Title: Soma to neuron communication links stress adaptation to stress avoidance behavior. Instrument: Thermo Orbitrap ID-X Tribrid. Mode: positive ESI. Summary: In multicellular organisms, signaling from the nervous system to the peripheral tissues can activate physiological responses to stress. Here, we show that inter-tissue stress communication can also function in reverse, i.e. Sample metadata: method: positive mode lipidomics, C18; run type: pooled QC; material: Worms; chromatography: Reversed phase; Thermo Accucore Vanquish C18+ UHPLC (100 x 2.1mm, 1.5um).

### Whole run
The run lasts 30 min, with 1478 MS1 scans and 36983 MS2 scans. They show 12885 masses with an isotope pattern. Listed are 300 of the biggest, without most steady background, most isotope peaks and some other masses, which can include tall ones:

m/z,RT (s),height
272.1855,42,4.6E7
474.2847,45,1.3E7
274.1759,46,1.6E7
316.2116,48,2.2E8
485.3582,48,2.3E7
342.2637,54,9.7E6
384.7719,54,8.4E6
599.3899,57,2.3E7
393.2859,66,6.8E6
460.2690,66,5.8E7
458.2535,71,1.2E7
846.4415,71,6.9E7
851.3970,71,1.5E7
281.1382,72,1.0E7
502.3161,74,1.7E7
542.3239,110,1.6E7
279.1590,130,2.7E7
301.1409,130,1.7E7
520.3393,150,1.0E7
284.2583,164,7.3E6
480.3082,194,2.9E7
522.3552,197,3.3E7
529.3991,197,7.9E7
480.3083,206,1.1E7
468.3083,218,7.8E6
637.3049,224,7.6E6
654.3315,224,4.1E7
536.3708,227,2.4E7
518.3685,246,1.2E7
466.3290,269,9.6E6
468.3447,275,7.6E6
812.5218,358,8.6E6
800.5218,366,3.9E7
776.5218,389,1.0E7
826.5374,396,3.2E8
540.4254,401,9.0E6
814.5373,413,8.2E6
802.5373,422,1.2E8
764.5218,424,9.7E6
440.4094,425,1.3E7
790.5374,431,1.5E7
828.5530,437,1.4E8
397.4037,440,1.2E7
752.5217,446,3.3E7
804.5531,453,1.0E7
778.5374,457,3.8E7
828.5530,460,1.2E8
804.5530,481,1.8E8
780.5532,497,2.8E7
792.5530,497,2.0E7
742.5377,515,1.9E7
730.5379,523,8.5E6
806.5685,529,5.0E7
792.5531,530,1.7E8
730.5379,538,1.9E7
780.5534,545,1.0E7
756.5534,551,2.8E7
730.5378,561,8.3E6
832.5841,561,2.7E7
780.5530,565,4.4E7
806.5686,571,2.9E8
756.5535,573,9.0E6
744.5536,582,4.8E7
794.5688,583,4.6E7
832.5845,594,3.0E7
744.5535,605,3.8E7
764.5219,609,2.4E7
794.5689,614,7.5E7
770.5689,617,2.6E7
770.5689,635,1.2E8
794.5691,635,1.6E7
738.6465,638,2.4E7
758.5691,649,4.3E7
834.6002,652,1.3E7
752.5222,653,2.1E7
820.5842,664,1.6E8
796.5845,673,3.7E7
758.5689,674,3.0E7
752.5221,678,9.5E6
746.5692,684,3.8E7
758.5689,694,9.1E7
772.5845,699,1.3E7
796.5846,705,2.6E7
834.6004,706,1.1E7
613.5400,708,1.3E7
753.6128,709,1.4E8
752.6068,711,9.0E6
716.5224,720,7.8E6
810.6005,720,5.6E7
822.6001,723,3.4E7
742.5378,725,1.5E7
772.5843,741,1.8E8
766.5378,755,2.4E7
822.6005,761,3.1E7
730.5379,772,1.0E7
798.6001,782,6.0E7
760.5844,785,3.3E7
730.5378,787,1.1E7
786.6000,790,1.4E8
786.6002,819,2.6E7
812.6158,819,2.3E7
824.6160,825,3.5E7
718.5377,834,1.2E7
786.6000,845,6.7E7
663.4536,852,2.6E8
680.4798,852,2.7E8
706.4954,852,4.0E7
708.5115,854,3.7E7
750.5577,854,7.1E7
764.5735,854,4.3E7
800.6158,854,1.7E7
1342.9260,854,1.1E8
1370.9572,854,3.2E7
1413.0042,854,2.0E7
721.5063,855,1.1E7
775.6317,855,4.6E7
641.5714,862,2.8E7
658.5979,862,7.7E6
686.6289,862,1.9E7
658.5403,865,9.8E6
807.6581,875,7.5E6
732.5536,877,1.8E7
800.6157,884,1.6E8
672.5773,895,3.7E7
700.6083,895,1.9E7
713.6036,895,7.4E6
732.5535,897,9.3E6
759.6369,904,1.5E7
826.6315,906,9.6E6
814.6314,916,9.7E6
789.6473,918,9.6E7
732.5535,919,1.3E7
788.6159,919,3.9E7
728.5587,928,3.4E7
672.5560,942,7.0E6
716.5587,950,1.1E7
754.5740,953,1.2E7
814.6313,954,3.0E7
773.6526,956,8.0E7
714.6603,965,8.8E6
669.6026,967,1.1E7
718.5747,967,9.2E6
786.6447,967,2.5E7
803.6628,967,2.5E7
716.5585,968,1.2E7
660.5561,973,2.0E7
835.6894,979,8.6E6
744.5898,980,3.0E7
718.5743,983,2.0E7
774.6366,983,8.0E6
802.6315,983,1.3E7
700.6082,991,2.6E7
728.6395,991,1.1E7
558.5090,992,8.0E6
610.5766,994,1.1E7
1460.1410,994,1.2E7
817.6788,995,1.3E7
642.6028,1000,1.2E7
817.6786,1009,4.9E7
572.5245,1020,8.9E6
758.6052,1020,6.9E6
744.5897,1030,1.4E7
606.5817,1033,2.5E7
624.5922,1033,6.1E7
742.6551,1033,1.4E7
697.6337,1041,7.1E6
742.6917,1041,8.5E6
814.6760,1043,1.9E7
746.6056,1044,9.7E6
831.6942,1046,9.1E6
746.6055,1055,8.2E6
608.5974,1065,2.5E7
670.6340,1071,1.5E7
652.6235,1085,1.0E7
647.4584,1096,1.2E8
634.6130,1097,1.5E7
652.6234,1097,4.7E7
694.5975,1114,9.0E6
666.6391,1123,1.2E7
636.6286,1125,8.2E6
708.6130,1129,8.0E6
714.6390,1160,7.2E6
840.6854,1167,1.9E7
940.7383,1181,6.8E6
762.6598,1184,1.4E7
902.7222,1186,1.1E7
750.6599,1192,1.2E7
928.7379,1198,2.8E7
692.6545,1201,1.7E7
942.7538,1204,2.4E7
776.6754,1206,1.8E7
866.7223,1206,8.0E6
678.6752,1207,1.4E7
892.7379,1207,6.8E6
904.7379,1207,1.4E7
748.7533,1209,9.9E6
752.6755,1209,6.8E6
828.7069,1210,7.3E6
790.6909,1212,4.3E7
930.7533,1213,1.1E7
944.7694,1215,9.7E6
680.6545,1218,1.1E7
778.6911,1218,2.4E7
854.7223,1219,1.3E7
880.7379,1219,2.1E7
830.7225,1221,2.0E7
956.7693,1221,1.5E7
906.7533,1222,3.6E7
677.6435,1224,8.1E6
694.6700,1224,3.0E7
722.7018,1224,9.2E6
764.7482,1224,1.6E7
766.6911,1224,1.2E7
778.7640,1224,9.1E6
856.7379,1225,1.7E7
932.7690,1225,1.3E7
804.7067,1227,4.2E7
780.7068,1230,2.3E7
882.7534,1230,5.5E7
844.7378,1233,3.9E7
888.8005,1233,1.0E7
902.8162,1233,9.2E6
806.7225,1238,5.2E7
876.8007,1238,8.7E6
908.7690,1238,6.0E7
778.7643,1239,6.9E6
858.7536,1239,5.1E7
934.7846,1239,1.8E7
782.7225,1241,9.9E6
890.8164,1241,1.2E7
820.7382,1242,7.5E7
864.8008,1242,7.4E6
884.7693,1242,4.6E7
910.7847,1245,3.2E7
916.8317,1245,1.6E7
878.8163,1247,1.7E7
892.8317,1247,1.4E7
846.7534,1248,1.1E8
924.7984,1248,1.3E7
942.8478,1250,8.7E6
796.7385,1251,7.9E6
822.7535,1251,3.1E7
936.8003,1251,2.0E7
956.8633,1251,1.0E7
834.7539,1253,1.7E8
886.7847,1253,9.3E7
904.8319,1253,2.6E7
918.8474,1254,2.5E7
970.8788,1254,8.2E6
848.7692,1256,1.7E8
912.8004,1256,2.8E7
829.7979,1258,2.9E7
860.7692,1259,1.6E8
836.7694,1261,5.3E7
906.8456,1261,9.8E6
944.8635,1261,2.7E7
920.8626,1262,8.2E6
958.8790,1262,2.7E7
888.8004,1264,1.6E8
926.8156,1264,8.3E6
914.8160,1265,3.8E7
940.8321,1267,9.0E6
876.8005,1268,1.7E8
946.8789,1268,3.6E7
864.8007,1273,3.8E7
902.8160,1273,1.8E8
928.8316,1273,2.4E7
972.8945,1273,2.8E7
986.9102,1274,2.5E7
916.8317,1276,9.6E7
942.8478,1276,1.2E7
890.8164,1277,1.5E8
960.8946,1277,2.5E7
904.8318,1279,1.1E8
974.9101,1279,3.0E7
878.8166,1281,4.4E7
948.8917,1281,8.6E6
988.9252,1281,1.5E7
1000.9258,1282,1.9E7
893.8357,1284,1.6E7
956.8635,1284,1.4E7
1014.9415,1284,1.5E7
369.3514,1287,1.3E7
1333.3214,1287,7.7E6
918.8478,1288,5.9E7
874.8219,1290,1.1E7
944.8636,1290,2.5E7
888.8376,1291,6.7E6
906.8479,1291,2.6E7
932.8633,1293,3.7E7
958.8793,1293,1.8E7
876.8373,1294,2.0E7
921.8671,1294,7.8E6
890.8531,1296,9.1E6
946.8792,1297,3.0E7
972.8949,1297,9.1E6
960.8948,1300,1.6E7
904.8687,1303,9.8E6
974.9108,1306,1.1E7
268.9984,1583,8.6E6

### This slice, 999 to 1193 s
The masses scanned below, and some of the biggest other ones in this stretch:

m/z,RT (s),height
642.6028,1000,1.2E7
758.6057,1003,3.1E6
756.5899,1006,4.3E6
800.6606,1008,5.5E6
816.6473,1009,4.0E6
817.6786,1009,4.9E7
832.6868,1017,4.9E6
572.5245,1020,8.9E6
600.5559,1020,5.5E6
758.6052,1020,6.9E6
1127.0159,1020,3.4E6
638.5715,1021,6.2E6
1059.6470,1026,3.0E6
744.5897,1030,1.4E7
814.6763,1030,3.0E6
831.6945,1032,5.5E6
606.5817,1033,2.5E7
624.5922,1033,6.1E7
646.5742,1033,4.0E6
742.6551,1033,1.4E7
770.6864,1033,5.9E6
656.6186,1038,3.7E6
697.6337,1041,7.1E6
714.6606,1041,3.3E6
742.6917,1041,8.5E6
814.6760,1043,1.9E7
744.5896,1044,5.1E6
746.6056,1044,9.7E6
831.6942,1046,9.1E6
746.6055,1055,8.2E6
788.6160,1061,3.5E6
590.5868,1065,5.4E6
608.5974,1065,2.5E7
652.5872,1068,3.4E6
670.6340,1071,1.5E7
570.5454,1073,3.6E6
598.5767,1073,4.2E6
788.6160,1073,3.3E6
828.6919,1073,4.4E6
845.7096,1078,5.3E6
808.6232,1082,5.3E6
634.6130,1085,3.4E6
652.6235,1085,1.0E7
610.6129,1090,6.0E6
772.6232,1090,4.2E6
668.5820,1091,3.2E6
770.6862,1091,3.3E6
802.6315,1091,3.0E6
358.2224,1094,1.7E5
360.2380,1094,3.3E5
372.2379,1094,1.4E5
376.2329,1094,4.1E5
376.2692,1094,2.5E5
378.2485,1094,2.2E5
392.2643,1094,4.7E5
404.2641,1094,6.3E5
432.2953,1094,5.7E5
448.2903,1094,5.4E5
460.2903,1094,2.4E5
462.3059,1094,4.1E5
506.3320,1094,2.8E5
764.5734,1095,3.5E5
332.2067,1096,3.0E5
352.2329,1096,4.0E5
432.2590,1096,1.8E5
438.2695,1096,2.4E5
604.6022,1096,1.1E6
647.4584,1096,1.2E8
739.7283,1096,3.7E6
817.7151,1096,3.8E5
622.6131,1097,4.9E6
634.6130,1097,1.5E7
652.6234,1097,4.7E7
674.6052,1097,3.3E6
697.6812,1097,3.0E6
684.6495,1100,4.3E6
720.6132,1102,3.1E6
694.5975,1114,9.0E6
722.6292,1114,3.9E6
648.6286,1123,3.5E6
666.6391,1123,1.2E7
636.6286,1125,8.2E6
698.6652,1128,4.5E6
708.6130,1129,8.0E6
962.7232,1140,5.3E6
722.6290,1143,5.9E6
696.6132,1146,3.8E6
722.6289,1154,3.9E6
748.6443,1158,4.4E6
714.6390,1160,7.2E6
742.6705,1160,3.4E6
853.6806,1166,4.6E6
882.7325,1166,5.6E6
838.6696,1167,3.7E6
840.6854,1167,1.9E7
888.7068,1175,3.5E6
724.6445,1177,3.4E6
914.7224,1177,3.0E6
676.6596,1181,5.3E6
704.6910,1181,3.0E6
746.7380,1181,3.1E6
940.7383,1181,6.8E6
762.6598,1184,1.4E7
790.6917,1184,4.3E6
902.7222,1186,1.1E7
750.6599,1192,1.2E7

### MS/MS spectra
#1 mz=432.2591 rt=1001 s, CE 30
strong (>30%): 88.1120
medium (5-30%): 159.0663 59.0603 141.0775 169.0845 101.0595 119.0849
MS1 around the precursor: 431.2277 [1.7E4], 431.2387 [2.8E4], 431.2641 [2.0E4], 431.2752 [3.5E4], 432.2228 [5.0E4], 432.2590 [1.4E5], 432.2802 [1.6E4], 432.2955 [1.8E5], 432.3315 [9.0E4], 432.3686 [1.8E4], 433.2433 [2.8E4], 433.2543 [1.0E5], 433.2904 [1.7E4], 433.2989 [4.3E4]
By mass alone: 159.0663 C8H7N4+, 119.0849 C9H11+, 101.0595 C5H9O2+, 88.1120 C5H14N+, 59.0603 C2H7N2+. The spectrum may be mixed.

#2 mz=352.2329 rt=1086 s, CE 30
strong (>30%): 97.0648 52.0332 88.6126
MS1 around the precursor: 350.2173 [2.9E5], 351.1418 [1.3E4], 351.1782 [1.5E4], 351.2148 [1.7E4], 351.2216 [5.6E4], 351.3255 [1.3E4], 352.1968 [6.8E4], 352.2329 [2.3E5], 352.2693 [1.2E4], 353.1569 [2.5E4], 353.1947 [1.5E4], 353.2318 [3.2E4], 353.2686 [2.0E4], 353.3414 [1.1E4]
Best ion formula, uncertain: C16H34NO7+. Another ion of the same compound would help confirm this. Some main peaks are unassigned, so the spectrum may be mixed.

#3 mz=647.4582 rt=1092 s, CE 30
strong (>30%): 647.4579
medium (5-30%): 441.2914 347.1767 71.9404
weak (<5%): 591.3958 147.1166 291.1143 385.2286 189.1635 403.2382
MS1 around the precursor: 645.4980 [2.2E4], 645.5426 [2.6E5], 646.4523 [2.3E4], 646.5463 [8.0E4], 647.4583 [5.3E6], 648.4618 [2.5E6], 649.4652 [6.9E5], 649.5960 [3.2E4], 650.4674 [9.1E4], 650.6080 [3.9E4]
Tentatively Irgafos 168, CC(C)(C)c1ccc(OP(Oc2ccc(C(C)(C)C)cc2C(C)(C)C)Oc2ccc(C(C)(C)C)cc2C(C)(C)C)c(C(C)(C)C)c1 (C42H63O3P, [M+H]+).
Peaks: 147.1166 = C11H15+ | 189.1635 = C14H21+ | 291.1143 = C16H20O3P+ | 347.1767 = C20H28O3P+ | 403.2382 = C24H36O3P+ | 591.3958 = C38H56O3P+ (loss of C4H8) | 647.4579 = C42H64O3P+ precursor
Ranked candidates for C42H63O3P [M+H]+: Irgafos 168, CC(C)(C)c1ccc(OP(Oc2ccc(C(C)(C)C)cc2C(C)(C)C)Oc2ccc(C(C)(C)C)cc2C(C)(C)C)c(C(C)(C)C)c1: 60% | tris(3,5-ditert-butylphenyl) phosphite, CC(C)(C)c1cc(OP(Oc2cc(C(C)(C)C)cc(C(C)(C)C)c2)Oc2cc(C(C)(C)C)cc(C(C)(C)C)c2)cc(C(C)(C)C)c1: 4% | something else: 36%

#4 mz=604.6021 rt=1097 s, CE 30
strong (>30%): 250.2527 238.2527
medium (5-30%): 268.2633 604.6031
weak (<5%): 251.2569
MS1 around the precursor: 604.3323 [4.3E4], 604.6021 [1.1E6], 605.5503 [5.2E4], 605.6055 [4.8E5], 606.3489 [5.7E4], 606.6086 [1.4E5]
Ion formula C40H78NO2+; adduct and structure open.
Peaks: 238.2527 = C16H32N+ | 250.2527 = C17H32N+ | 268.2633 = C17H34NO+ | 604.6031 = C40H78NO2+ precursor

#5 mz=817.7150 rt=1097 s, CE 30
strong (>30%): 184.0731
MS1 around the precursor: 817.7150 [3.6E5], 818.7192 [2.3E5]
Lipid: SM 42:0;O2 (C47H97N2O6P, [M+H]+). Only the total of carbons and double bonds is known.
Peaks: 184.0731 = C5H15NO4P+

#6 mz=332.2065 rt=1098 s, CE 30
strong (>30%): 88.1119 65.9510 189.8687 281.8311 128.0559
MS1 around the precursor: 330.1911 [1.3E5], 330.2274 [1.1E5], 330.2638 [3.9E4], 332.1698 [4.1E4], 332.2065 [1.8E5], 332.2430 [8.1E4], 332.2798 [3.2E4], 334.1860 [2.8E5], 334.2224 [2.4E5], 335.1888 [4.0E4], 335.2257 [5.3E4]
Best ion formula, uncertain: C16H30NO6+. Another ion of the same compound would help confirm this. Some main peaks are unassigned, so the spectrum may be mixed.

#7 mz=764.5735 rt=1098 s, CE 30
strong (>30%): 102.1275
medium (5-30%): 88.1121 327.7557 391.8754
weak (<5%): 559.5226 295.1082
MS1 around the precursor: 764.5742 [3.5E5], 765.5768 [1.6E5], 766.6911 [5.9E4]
By mass alone: 102.1275 C6H16N+, 88.1121 C5H14N+.

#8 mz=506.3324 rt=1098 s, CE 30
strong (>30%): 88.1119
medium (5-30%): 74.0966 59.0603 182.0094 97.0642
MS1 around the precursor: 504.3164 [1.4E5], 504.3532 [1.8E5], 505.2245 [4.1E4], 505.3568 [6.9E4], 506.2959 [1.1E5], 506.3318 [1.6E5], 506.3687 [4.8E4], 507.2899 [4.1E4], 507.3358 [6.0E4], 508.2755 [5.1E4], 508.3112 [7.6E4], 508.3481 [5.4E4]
By mass alone: 97.0642 C6H9O+, 88.1119 C5H14N+, 74.0966 C4H12N+, 59.0603 C2H7N2+. The spectrum may be mixed.

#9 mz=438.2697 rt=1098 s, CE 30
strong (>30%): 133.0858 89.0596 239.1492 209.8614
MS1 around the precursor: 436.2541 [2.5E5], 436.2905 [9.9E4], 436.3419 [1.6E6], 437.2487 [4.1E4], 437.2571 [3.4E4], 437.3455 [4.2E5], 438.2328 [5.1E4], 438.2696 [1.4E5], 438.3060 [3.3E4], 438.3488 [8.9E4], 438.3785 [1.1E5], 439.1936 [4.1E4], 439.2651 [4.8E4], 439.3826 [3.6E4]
Best ion formula, uncertain: C20H40NO9+. Another ion of the same compound would help confirm this. The spectrum may be mixed.
Peaks: 89.0596 = C4H9O2+ | 133.0858 = C6H13O3+ | 239.1492 = C10H23O6+

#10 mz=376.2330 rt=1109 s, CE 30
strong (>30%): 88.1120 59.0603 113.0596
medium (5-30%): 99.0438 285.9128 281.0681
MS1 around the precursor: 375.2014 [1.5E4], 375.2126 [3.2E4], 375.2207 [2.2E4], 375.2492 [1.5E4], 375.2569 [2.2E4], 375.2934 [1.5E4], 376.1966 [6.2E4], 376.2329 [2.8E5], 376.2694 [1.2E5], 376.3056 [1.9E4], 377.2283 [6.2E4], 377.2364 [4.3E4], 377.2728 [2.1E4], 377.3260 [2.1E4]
Best ion formula, uncertain: C18H34NO7+. A better scan would help confirm this.
Peaks: 88.1120 = C5H14N+ | 99.0438 = C5H7O2+ | 113.0596 = C6H9O2+

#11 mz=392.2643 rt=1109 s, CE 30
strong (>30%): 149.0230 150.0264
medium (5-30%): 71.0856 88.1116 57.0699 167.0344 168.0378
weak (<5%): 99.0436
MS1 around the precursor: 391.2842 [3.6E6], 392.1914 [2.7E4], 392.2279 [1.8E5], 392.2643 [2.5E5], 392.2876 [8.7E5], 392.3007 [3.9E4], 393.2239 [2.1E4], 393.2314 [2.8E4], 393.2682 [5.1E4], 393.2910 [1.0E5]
Best ion formula, uncertain: C19H38NO7+. Another ion of the same compound would help confirm this. The spectrum may be mixed.
Peaks: 57.0699 = C4H9+ | 71.0856 = C5H11+ | 88.1116 = C5H14N+ | 99.0436 = C5H7O2+ | 149.0230 = C8H5O3+ | 167.0344 = C8H7O4+

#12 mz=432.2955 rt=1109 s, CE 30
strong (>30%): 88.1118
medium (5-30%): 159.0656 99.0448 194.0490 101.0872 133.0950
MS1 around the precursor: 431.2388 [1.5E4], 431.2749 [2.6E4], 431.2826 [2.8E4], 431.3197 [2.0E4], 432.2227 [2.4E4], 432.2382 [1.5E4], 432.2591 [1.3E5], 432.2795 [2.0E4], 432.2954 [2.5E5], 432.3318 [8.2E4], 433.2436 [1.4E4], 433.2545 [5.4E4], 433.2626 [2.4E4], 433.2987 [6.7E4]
Best ion formula, uncertain: C22H42NO7+. A better scan would help confirm this. The spectrum may be mixed.
Peaks: 88.1118 = C5H14N+ | 99.0448 = C5H7O2+ | 159.0656 = C7H11O4+

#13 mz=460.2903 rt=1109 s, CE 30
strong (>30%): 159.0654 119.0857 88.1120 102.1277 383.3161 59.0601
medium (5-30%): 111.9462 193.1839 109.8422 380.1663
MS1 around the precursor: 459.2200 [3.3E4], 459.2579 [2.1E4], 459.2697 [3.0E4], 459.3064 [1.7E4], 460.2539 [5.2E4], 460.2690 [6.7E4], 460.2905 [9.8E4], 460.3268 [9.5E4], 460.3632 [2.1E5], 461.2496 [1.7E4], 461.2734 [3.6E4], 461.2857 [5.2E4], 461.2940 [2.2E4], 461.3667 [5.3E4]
By mass alone: 119.0857 C9H11+, 102.1277 C6H16N+, 88.1120 C5H14N+, 59.0601 C2H7N2+. The spectrum may be mixed.

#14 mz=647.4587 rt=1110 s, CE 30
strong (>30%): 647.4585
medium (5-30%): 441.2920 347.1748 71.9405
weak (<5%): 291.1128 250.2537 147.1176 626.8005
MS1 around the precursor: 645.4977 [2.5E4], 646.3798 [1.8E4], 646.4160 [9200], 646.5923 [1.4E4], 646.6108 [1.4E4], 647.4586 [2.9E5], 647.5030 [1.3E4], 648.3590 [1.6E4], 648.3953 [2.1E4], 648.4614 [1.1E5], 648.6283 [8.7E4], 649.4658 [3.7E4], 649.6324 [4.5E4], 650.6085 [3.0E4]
Tentatively Irgafos 168, CC(C)(C)c1ccc(OP(Oc2ccc(C(C)(C)C)cc2C(C)(C)C)Oc2ccc(C(C)(C)C)cc2C(C)(C)C)c(C(C)(C)C)c1 (C42H63O3P, [M+H]+).

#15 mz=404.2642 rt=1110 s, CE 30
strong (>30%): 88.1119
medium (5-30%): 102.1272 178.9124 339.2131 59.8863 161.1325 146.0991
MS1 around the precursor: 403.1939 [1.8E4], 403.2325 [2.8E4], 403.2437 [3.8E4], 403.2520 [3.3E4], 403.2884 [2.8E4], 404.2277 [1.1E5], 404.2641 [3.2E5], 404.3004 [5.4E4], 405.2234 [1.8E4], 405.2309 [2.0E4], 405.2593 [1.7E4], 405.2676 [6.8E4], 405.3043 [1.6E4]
Best ion formula, uncertain: C20H38NO7+. A better scan would help confirm this.
Peaks: 88.1119 = C5H14N+ | 102.1272 = C6H16N+ | 161.1325 = C12H17+

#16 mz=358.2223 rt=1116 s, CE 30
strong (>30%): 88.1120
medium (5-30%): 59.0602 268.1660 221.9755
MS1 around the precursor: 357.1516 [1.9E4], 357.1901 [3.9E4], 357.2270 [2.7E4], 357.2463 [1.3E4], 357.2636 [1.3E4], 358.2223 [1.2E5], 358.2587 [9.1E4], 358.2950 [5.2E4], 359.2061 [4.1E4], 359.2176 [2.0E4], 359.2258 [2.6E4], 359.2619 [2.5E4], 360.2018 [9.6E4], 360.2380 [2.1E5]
Best ion formula, uncertain: C18H32NO6+. A better scan would help confirm this. The spectrum may be mixed.
Peaks: 88.1120 = C5H14N+ | 268.1660 = C15H24O4+•

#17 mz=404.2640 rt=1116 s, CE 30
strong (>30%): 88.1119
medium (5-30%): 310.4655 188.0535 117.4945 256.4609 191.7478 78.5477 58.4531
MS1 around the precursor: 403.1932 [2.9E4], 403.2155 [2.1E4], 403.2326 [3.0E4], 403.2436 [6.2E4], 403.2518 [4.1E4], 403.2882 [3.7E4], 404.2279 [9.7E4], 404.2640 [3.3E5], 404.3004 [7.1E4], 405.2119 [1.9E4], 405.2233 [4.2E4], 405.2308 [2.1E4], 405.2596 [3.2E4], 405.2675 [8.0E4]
Best ion formula, uncertain: C20H38NO7+. A better scan would help confirm this.

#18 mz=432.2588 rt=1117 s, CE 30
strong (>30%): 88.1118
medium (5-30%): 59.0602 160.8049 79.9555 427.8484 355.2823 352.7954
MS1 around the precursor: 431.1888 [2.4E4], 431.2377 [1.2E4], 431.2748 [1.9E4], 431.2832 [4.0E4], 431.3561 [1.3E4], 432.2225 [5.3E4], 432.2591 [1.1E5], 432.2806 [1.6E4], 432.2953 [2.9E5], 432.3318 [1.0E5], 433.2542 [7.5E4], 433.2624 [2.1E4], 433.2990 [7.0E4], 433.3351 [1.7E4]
By mass alone: 88.1118 C5H14N+, 59.0602 C2H7N2+. The spectrum may be mixed.

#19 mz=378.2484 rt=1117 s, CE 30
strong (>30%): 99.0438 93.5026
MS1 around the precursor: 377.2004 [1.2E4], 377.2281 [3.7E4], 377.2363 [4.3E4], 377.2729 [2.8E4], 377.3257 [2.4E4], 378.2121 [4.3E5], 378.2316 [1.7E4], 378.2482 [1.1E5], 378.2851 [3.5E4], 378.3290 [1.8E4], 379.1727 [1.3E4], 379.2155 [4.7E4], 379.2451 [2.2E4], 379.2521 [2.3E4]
Best ion formula, uncertain: C18H36NO7+. A better scan would help confirm this. The spectrum may be mixed.
Peaks: 99.0438 = C5H7O2+

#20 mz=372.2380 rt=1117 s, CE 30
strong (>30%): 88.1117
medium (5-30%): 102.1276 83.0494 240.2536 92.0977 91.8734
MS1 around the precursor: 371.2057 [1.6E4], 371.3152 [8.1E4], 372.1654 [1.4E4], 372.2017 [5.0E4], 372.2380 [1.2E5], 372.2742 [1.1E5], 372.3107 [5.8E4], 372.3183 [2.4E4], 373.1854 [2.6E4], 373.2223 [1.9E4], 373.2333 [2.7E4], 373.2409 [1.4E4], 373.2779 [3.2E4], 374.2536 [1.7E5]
By mass alone: 102.1276 C6H16N+, 88.1117 C5H14N+, 83.0494 C5H7O+. The spectrum may be mixed.

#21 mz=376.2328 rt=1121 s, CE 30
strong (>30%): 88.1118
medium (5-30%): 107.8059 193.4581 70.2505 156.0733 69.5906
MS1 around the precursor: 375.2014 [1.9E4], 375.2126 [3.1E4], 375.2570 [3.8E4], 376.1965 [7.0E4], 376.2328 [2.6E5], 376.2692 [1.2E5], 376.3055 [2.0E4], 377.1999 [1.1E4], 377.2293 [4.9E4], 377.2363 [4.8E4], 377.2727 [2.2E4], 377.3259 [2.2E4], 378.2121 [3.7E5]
Best ion formula, uncertain: C18H34NO7+. A better scan would help confirm this.
Peaks: 88.1118 = C5H14N+

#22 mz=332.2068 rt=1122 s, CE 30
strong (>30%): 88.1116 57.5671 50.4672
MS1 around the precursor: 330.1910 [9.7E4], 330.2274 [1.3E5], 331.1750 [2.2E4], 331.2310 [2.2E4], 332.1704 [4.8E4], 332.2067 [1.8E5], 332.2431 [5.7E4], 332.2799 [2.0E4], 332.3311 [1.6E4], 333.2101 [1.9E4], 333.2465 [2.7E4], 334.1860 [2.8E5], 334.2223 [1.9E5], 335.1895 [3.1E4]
Best ion formula, uncertain: C16H30NO6+. Another ion of the same compound would help confirm this. Some main peaks are unassigned, so the spectrum may be mixed.

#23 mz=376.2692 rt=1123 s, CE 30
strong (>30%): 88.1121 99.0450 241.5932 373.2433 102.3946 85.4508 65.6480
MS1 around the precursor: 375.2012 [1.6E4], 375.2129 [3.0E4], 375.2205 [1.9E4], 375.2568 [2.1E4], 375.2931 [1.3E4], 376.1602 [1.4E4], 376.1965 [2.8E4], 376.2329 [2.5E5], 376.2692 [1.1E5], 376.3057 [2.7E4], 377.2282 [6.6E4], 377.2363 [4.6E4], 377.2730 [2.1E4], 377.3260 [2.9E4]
Best ion formula, uncertain: C19H38NO6+. The spectrum may be mixed.

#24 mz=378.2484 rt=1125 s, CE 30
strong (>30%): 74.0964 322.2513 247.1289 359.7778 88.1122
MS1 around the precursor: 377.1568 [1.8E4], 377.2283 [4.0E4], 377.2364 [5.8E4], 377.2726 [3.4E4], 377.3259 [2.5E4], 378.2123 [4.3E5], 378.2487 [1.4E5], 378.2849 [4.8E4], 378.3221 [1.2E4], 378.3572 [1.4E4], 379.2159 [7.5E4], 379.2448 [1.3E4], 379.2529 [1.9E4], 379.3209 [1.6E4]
Best ion formula, uncertain: C18H36NO7+. A better scan would help confirm this. Some main peaks are unassigned, so the spectrum may be mixed. The spectrum may be mixed.

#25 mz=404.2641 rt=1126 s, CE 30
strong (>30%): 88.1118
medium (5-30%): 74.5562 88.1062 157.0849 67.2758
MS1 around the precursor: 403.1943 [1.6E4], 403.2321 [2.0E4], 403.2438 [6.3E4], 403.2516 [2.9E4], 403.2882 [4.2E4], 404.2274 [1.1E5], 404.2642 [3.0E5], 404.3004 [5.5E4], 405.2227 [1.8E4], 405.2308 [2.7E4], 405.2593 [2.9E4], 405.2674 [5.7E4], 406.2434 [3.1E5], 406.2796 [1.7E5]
Best ion formula, uncertain: C20H38NO7+. A better scan would help confirm this.
Peaks: 88.1118 = C5H14N+ | 157.0849 = C8H13O3+

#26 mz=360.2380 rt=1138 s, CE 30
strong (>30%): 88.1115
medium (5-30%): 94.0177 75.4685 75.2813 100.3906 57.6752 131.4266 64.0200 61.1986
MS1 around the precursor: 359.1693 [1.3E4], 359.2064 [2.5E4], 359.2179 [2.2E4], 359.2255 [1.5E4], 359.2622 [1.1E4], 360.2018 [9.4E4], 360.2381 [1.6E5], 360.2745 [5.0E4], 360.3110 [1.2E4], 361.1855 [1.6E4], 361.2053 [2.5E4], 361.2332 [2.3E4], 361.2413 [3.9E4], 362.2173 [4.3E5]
Best ion formula, uncertain: C18H34NO6+. A better scan would help confirm this. Some main peaks are unassigned, so the spectrum may be mixed.

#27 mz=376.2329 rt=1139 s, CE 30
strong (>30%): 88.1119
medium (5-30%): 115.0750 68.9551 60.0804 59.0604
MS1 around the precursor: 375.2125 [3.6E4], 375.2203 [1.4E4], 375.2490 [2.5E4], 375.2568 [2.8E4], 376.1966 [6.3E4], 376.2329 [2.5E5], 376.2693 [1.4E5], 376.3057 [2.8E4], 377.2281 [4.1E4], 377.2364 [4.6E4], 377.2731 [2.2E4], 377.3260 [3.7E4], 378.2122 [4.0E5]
Best ion formula, uncertain: C18H34NO7+. Another ion of the same compound would help confirm this.
Peaks: 60.0804 = C3H10N+ | 88.1119 = C5H14N+ | 115.0750 = C6H11O2+

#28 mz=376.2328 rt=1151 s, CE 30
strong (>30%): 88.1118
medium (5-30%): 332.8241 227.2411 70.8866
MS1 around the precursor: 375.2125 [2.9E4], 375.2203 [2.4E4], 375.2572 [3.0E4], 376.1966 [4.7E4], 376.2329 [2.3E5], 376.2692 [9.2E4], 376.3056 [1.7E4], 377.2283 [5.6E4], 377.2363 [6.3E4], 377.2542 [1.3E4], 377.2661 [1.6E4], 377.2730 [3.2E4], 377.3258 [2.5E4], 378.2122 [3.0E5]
Best ion formula, uncertain: C18H34NO7+. A better scan would help confirm this.
Peaks: 88.1118 = C5H14N+

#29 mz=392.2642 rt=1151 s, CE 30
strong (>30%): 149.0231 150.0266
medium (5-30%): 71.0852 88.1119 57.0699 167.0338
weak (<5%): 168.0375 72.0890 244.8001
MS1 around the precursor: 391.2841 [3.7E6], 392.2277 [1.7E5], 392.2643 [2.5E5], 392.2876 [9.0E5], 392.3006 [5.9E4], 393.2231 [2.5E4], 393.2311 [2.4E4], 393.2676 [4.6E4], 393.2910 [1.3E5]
Best ion formula, uncertain: C19H38NO7+. Another ion of the same compound would help confirm this. The spectrum may be mixed.
Peaks: 57.0699 = C4H9+ | 71.0852 = C5H11+ | 88.1119 = C5H14N+ | 149.0231 = C8H5O3+ | 167.0338 = C8H7O4+

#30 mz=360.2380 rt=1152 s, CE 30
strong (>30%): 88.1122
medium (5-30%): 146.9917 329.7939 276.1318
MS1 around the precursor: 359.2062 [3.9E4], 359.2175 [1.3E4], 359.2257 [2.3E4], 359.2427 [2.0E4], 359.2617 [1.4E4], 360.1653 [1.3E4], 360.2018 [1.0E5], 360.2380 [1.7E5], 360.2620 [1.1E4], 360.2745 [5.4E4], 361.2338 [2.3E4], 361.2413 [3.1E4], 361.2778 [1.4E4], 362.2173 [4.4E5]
Best ion formula, uncertain: C18H34NO6+. A better scan would help confirm this. The spectrum may be mixed.
Peaks: 88.1122 = C5H14N+ | 146.9917 = C4H3O6+

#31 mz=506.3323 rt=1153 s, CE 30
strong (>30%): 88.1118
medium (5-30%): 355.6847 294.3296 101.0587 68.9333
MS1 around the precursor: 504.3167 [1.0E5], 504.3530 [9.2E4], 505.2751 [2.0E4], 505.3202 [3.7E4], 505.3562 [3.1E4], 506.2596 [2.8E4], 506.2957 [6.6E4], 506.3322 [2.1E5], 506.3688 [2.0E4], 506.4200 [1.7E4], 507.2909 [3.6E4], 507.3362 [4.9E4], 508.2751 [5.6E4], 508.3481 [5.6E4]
By mass alone: 88.1118 C5H14N+. Ranked ion formulas (unconfirmed): C25H48NO9+, score 0.19.

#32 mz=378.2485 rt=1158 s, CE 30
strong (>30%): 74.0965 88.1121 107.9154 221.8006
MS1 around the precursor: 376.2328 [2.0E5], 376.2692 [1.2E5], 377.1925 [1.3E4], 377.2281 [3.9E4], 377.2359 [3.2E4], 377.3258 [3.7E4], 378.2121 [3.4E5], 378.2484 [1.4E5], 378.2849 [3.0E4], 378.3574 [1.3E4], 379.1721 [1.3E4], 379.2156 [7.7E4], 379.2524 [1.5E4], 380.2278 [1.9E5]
Best ion formula, uncertain: C18H36NO7+. A better scan would help confirm this. The spectrum may be mixed.
Peaks: 74.0965 = C4H12N+ | 88.1121 = C5H14N+

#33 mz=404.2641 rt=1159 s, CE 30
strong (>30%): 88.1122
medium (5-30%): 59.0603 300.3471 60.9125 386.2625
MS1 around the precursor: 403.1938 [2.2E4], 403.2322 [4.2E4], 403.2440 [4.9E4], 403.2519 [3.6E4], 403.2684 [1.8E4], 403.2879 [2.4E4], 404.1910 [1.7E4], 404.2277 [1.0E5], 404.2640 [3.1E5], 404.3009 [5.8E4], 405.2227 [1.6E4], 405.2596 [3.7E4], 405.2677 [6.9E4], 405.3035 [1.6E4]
Best ion formula, uncertain: C20H38NO7+. A better scan would help confirm this.
Peaks: 88.1122 = C5H14N+

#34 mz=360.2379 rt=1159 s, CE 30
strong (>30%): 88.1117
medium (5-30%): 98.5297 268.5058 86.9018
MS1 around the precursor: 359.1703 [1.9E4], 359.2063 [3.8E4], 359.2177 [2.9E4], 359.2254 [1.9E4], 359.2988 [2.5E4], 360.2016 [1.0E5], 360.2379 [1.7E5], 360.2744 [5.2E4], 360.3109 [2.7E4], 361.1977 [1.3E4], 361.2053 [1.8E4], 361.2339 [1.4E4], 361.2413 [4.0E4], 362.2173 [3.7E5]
Best ion formula, uncertain: C18H34NO6+. Another ion of the same compound would help confirm this. The spectrum may be mixed.
Peaks: 88.1117 = C5H14N+

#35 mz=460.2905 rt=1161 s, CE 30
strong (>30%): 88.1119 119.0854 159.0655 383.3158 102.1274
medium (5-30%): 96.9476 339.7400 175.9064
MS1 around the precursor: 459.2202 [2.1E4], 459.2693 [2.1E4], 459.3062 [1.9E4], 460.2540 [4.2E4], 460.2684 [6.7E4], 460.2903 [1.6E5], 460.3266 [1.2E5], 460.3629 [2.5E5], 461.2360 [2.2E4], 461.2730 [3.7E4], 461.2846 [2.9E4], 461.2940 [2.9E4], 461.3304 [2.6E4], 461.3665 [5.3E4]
By mass alone: 119.0854 C9H11+, 102.1274 C6H16N+, 88.1119 C5H14N+. The spectrum may be mixed.

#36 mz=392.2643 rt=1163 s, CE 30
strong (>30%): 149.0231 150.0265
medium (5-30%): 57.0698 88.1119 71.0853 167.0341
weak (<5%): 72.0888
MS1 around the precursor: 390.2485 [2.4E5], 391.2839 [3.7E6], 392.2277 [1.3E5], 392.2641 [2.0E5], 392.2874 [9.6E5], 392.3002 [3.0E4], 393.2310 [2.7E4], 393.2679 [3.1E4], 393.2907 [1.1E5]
Best ion formula, uncertain: C19H38NO7+. Another ion of the same compound would help confirm this. The spectrum may be mixed.
Peaks: 57.0698 = C4H9+ | 71.0853 = C5H11+ | 88.1119 = C5H14N+ | 149.0231 = C8H5O3+ | 167.0341 = C8H7O4+

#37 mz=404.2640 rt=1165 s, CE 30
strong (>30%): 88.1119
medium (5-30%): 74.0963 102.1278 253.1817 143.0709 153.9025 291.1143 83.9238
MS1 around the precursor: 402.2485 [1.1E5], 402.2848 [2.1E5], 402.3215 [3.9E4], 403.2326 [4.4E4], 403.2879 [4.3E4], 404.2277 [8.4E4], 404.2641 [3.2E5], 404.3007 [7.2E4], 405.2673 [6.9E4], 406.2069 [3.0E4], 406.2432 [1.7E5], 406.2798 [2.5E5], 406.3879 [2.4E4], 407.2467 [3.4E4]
Best ion formula, uncertain: C20H38NO7+. A better scan would help confirm this.
Peaks: 74.0963 = C4H12N+ | 88.1119 = C5H14N+ | 102.1278 = C6H16N+ | 143.0709 = C7H11O3+ | 253.1817 = C18H23N+•

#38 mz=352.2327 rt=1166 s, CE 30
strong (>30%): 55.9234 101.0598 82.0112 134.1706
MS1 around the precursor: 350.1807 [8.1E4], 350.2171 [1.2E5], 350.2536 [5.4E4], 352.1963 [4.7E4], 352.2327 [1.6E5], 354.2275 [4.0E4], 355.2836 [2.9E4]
Best ion formula, uncertain: C16H34NO7+. Another ion of the same compound would help confirm this. Some main peaks are unassigned, so the spectrum may be mixed.

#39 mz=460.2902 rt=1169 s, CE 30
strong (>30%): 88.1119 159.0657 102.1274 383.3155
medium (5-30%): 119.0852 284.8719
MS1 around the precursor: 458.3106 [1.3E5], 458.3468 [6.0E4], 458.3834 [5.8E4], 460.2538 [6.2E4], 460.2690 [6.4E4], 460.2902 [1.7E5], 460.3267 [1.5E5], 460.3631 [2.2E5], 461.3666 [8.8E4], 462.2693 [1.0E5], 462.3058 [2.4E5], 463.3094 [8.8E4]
By mass alone: 119.0852 C9H11+, 102.1274 C6H16N+, 88.1119 C5H14N+. The spectrum may be mixed.

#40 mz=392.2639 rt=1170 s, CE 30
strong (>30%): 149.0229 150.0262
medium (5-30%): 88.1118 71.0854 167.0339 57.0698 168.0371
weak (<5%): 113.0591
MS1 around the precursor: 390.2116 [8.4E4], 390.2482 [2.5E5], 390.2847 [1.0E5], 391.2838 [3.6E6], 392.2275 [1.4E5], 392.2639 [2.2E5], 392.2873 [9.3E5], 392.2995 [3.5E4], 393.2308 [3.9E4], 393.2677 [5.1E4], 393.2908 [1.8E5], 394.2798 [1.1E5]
Best ion formula, uncertain: C19H38NO7+. Another ion of the same compound would help confirm this. The spectrum may be mixed.
Peaks: 57.0698 = C4H9+ | 71.0854 = C5H11+ | 88.1118 = C5H14N+ | 149.0229 = C8H5O3+ | 167.0339 = C8H7O4+

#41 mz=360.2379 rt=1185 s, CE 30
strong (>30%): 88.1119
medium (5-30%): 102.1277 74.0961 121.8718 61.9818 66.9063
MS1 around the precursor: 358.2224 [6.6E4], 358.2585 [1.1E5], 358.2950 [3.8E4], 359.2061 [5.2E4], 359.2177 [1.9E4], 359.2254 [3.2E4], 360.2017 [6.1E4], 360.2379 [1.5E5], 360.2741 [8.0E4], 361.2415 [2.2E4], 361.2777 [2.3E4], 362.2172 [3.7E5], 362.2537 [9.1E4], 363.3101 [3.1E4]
Best ion formula, uncertain: C18H34NO6+.
Peaks: 74.0961 = C4H12N+ | 88.1119 = C5H14N+ | 102.1277 = C6H16N+

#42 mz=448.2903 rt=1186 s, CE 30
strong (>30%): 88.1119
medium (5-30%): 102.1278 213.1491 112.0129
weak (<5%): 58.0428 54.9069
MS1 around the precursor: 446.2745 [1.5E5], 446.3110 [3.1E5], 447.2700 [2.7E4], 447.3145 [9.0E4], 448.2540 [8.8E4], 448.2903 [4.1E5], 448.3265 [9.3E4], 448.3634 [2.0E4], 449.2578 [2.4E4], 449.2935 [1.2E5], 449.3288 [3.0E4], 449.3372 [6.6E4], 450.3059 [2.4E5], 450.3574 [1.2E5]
By mass alone: 102.1278 C6H16N+, 88.1119 C5H14N+. Ranked ion formulas (unconfirmed): C22H42NO8+, score 0.59.

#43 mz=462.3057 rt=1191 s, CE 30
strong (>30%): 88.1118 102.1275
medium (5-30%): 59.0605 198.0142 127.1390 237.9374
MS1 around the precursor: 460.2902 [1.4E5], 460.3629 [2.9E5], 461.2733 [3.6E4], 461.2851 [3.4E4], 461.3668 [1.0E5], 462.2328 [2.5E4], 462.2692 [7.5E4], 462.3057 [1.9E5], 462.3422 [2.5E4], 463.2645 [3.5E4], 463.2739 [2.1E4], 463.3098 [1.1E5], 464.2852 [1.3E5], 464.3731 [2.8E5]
By mass alone: 102.1275 C6H16N+, 88.1118 C5H14N+, 59.0605 C2H7N2+.

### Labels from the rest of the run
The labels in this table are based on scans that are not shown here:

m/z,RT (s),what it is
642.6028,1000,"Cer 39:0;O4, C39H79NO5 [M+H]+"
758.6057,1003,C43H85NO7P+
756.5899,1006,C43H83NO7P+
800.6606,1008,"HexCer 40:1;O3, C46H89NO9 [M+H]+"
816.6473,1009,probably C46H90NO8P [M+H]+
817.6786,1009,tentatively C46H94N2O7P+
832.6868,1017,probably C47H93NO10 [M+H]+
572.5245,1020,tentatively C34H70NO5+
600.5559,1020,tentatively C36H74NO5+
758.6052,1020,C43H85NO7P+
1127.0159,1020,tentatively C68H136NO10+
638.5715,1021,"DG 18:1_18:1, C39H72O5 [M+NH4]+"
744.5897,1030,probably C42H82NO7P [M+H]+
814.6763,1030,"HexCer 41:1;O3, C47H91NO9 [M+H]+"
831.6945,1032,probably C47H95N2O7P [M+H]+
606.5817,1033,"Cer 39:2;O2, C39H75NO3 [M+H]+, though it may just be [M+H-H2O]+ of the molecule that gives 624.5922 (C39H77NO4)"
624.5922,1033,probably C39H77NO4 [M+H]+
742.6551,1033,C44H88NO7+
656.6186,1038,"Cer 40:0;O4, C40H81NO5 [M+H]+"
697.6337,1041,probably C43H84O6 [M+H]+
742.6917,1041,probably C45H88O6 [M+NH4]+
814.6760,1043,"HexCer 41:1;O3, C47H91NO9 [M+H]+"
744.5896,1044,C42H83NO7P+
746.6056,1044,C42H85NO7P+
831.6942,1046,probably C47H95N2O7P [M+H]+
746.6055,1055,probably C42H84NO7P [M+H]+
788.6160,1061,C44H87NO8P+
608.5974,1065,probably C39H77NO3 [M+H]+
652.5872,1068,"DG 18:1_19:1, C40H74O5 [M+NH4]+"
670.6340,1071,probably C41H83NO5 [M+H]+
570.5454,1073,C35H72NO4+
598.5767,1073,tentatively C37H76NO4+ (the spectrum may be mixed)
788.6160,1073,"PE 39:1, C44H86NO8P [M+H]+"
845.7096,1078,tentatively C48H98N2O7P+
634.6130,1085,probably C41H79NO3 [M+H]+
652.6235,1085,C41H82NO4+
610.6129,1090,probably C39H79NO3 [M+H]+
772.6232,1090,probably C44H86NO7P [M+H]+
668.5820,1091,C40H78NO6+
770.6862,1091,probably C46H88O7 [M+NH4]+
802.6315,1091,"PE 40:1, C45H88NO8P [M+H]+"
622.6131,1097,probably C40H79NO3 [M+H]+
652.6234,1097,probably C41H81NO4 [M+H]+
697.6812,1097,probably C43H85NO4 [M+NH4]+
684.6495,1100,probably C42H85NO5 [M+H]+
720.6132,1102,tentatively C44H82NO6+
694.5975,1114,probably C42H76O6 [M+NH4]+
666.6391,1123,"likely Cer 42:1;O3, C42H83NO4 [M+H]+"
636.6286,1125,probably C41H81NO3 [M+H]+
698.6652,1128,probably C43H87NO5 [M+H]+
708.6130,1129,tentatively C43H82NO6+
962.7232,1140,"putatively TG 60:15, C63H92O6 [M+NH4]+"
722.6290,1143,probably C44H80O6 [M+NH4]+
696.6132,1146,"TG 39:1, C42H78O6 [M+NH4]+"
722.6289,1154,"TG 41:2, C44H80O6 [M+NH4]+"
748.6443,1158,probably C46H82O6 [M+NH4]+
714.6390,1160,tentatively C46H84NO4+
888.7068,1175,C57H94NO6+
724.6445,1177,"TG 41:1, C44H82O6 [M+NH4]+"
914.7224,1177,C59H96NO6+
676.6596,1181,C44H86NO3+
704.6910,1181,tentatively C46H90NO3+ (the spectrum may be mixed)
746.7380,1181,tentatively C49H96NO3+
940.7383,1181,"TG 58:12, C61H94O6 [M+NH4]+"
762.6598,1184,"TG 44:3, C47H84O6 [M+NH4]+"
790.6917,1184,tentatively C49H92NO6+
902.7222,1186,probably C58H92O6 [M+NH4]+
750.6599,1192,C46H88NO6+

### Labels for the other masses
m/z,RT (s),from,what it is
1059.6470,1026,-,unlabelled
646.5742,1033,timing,probably [M+Na]+ of the molecule that gives 624.5922 (C39H77NO4)
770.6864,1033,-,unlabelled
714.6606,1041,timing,probably [M+NH4]+ of the molecule that gives 697.6337 (C43H84O6)
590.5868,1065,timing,probably [M+H-H2O]+ of the molecule that gives 608.5974 (C39H77NO3)
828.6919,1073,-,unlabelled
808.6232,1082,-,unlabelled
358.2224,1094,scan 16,tentatively C18H32NO6+ (the spectrum may be mixed)
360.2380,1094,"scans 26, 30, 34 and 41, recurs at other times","tentatively C18H34NO6+ (the spectrum may be mixed) (perhaps background, or a peak's tail)"
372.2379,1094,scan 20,unlabelled
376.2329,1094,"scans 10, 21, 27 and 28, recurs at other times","tentatively C18H34NO7+ (perhaps background, or a peak's tail)"
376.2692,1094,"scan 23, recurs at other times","tentatively C19H38NO6+ (the spectrum may be mixed) (perhaps background, or a peak's tail)"
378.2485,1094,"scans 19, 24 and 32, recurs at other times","tentatively C18H36NO7+ (the spectrum may be mixed) (perhaps background, or a peak's tail)"
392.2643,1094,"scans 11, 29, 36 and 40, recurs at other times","tentatively C19H38NO7+ (the spectrum may be mixed) (perhaps background, or a peak's tail)"
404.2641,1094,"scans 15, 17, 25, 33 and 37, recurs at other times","tentatively C20H38NO7+ (perhaps background, or a peak's tail)"
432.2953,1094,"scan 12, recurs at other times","tentatively C22H42NO7+ (the spectrum may be mixed) (perhaps background, or a peak's tail)"
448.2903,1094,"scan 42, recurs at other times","unlabelled (perhaps background, or a peak's tail)"
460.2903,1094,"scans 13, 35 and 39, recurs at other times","unlabelled (perhaps background, or a peak's tail)"
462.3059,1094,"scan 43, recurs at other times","unlabelled (perhaps background, or a peak's tail)"
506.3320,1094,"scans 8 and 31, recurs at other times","unlabelled (perhaps background, or a peak's tail)"
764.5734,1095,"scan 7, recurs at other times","unlabelled (perhaps background, or a peak's tail)"
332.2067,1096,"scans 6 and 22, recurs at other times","tentatively C16H30NO6+ (the spectrum may be mixed) (perhaps background, or a peak's tail)"
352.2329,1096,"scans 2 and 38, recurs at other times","tentatively C16H34NO7+ (the spectrum may be mixed) (perhaps background, or a peak's tail)"
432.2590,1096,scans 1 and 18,unlabelled
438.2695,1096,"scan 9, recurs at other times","tentatively C20H40NO9+ (the spectrum may be mixed) (perhaps background, or a peak's tail)"
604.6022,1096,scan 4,C40H78NO2+
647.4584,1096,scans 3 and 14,"tentatively Irgafos 168, C42H63O3P [M+H]+, usually a lab contaminant"
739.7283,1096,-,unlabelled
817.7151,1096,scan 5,"SM 42:0;O2, C47H97N2O6P [M+H]+"
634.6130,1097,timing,probably [M+H-H2O]+ of the molecule that gives 652.6234 (C41H81NO4)
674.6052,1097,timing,probably [M+Na]+ of the molecule that gives 652.6234 (C41H81NO4)
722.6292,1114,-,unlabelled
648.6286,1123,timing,probably [M+H-H2O]+ of the molecule that gives 666.6391 (likely Cer 42:1;O3)
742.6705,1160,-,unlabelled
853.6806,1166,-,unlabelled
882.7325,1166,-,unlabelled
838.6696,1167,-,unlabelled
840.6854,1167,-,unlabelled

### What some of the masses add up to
- At 1033 s, 2 masses probably come from one molecule, C39H77NO4: 624.5922 [M+H]+ and 646.5742 [M+Na]+.
- At 1041 s, 2 masses probably come from one molecule, C43H84O6: 697.6337 [M+H]+ and 714.6606 [M+NH4]+.
- At 1065 s, 2 masses probably come from one molecule, C39H77NO3: 608.5974 [M+H]+ and 590.5868 [M+H-H2O]+.
- At 1097 s, 3 masses probably come from one molecule, C41H81NO4: 652.6234 [M+H]+, 674.6052 [M+Na]+ and 634.6130 [M+H-H2O]+.
- At 1123 s, 2 masses probably come from one molecule, likely Cer 42:1;O3 (C42H83NO4): 666.6391 [M+H]+ and 648.6286 [M+H-H2O]+.